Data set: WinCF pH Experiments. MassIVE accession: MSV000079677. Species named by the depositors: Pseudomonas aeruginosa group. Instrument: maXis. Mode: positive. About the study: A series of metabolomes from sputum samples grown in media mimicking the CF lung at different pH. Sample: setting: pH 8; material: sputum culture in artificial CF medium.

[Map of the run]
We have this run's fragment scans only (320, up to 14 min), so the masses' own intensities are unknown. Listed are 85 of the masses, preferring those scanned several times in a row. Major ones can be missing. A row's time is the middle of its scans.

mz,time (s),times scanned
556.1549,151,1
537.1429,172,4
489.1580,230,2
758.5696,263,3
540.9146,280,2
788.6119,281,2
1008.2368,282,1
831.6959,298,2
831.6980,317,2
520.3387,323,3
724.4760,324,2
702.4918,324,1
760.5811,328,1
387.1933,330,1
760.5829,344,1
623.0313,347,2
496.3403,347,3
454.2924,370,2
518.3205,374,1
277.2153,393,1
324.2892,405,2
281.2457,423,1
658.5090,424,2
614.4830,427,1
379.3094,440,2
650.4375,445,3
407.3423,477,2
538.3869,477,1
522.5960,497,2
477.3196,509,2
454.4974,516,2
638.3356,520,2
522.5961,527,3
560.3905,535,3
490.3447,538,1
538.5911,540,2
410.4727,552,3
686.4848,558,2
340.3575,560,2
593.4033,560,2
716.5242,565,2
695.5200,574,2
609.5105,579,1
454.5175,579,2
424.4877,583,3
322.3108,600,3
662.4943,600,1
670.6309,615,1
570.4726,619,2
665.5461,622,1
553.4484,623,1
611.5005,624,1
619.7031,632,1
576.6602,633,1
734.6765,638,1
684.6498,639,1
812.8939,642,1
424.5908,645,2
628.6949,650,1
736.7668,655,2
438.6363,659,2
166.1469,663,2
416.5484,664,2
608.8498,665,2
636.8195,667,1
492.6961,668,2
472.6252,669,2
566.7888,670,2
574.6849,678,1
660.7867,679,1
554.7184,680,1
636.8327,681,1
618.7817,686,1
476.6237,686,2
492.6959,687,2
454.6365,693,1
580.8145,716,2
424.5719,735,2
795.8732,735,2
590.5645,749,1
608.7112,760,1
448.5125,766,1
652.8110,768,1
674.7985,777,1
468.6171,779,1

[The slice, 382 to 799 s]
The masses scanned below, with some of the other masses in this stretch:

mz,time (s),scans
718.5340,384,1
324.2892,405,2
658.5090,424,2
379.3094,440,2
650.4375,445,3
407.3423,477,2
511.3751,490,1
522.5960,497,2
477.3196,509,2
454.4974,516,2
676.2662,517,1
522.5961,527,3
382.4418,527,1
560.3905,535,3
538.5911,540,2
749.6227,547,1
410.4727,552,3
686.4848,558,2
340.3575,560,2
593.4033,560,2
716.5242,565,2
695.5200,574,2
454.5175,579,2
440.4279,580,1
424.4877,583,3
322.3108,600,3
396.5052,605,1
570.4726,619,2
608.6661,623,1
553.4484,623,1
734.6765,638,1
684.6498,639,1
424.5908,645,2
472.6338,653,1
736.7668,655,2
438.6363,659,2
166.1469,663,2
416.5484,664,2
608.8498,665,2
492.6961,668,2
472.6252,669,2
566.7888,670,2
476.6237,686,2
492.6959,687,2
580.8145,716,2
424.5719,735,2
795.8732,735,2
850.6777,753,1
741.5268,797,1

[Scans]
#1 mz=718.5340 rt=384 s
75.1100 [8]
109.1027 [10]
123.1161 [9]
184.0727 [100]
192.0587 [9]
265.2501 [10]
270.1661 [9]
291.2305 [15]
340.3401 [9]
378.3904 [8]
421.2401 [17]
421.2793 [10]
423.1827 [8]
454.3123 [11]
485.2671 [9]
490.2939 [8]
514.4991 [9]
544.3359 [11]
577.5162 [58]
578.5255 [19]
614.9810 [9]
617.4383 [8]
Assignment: Tentative composition C39H77NO8P+. (p = 0.84). Class: Glycerophospholipids.
Peak formulas, by exact mass: m/z 578.5255 C33H73NO4P+ loss of C6H4O4; m/z 577.5162 C37H69O4+ loss of C2H8NO4P; m/z 514.4991 C35H64NO+; m/z 490.2939 C24H45NO7P+; m/z 291.2305 C19H31O2+; m/z 184.0727 C5H15NO4P+; m/z 123.1161 C9H15+

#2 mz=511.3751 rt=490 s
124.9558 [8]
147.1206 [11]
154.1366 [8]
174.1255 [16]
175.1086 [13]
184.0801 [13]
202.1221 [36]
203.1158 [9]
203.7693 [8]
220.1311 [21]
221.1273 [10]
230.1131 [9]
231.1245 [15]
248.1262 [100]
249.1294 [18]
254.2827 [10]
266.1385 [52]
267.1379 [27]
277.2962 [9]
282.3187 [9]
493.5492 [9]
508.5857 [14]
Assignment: Formula candidates: C28H51N2O6+ 0.14.

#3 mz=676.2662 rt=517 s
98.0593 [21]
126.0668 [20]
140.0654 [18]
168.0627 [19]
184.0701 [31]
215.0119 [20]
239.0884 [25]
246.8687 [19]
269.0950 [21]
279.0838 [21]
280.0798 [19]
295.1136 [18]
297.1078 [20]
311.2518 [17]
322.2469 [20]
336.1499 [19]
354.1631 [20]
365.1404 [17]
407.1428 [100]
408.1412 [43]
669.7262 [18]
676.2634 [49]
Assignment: Unknown.

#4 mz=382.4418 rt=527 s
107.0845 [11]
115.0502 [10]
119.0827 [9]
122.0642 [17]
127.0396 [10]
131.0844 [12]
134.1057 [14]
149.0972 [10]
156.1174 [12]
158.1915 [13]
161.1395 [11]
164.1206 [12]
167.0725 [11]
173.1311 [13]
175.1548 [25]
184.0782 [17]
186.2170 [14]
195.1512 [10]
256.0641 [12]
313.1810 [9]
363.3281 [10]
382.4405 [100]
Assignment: Tentative composition C26H56N+. This scan alone may not settle the call. Much of the strong signal is not assigned to this ion.

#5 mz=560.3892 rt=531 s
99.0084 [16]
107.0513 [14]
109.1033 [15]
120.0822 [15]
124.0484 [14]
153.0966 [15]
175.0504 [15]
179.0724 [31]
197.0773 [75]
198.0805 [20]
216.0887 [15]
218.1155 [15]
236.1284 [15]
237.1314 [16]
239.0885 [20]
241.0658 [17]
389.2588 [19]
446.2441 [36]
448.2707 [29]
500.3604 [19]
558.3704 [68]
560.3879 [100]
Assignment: By mass alone: 99.0084 C4H3O3+.

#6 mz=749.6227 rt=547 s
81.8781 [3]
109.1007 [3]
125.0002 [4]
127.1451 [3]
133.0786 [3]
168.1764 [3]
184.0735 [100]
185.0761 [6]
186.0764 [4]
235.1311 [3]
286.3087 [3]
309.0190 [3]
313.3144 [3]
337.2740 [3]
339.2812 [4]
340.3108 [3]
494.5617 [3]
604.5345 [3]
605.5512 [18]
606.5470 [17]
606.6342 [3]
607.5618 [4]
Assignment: A weak lead: PC O-34:0, C42H86NO7P, [M+H]+. The selected precursor is its M+1 isotope peak. (p = 0.53)

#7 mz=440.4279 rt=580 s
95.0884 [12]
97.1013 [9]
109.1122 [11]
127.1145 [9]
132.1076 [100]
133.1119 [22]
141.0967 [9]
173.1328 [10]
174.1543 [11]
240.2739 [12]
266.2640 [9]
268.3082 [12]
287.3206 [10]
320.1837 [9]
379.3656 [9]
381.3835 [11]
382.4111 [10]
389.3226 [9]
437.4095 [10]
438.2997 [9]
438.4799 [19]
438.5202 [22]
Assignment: By mass alone: 173.1328 C13H17+, 97.1013 C7H13+.

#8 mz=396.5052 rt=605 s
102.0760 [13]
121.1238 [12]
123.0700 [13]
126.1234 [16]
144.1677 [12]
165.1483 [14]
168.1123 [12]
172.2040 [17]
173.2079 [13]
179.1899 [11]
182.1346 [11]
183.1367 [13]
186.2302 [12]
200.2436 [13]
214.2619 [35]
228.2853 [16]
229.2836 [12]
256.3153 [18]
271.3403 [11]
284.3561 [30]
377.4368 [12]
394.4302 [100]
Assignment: By mass alone: 168.1123 C8H14N3O+.

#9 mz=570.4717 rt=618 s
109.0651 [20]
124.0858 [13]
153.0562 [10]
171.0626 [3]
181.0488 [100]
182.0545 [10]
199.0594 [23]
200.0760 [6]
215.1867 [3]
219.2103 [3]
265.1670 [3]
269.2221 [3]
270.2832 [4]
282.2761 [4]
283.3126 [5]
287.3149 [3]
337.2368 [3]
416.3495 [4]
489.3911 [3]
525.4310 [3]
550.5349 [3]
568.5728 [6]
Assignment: Tentative composition C33H64NO6+. (p = 0.84).
Peak formulas, by exact mass: m/z 199.0594 C9H11O5+; m/z 181.0488 C9H9O4+; m/z 153.0562 C11H7N+•; m/z 109.0651 C7H9O+

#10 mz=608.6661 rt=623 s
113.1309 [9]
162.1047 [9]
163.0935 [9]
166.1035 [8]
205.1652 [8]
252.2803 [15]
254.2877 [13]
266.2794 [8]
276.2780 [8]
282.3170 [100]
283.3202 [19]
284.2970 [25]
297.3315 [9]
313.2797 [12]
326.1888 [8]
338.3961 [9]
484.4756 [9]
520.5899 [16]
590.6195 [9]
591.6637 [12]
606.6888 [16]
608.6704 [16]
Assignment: Tentative composition C41H86NO+. This scan alone may not settle the call. (p = 0.53).
Peak formulas, by exact mass: m/z 608.6704 C41H86NO+ (precursor); m/z 282.3170 C19H40N+

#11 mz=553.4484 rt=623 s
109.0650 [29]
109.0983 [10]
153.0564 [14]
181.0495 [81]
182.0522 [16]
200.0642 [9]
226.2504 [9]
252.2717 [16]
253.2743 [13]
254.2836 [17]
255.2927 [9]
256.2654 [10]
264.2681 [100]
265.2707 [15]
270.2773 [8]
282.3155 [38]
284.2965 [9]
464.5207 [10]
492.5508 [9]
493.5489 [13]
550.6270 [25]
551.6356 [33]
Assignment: By mass alone: 109.0650 C7H9O+.

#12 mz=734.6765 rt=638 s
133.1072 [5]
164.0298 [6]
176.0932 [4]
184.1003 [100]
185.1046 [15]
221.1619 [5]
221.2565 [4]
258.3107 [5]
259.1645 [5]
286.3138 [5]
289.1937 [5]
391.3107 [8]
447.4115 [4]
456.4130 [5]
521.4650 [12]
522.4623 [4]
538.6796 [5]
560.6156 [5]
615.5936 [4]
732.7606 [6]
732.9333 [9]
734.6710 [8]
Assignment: Formula candidates: C45H88N3O4+ 0.37.

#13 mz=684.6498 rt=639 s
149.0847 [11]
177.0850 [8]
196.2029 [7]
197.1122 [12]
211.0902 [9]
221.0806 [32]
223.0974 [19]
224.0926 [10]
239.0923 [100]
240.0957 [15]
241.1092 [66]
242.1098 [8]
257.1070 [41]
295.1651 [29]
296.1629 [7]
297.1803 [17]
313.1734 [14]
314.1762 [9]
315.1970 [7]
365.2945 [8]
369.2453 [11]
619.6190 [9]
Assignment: Tentative composition C42H86NO5+.

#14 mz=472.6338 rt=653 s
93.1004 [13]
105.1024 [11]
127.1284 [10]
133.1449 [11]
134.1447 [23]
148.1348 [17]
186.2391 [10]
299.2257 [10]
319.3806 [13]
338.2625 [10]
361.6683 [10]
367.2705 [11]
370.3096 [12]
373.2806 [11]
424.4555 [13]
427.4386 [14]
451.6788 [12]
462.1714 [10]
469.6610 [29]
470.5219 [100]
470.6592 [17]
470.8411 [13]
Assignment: By mass alone: 133.1449 C5H17N4+, 105.1024 C4H13N2O+.

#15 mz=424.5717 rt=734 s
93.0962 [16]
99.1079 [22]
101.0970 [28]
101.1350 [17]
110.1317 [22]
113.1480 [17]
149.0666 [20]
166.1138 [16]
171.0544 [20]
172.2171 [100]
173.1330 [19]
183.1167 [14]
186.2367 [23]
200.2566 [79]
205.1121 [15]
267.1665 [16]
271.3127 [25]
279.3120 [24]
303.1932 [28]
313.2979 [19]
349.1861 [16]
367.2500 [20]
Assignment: By mass alone: 173.1330 C13H17+, 101.0970 C6H13O+.

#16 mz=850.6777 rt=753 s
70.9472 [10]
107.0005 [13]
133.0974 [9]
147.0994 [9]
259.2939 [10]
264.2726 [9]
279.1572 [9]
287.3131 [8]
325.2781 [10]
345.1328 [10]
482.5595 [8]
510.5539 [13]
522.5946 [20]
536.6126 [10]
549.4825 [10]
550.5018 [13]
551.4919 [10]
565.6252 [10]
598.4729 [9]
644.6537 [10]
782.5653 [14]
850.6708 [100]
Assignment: Tentative composition C48H93NNaO9+. Another ion of the same compound would help confirm this.

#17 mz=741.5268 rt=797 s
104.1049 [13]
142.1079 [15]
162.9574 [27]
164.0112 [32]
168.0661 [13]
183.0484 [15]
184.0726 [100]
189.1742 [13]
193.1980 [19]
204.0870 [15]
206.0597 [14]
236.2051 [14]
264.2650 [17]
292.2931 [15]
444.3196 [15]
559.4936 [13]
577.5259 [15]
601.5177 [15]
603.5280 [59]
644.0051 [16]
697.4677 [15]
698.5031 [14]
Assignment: By mass alone: 168.0661 C8H10NO3+, 142.1079 C5H12N5+.

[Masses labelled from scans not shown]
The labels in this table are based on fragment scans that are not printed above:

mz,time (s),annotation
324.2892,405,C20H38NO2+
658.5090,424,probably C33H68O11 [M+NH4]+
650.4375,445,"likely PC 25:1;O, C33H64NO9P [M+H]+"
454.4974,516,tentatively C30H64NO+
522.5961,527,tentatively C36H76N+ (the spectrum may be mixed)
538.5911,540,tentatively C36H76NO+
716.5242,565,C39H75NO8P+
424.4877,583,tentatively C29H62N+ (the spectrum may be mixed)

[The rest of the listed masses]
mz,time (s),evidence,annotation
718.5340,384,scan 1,tentatively C39H77NO8P+
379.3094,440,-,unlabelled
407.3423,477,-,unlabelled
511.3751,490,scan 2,unlabelled
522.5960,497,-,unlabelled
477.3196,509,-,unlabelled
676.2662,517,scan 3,unlabelled
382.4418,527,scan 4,tentatively C26H56N+ (the spectrum may be mixed)
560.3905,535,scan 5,unlabelled
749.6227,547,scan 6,perhaps an isotope peak of C42H87NO7P+
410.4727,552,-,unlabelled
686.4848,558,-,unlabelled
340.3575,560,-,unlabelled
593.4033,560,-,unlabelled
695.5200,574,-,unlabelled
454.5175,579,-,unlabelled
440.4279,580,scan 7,unlabelled
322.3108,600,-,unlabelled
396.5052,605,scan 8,unlabelled
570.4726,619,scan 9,tentatively C33H64NO6+
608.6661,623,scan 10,tentatively C41H86NO+
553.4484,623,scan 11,unlabelled
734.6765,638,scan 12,unlabelled
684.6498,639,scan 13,tentatively C42H86NO5+
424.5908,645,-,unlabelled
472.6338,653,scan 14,unlabelled
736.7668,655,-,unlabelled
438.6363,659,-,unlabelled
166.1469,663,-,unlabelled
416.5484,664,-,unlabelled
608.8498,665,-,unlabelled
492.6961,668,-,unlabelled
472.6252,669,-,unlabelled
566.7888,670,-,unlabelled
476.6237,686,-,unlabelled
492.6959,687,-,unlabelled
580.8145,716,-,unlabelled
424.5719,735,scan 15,unlabelled
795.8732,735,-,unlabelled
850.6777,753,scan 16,tentatively C48H93NNaO9+
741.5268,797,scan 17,unlabelled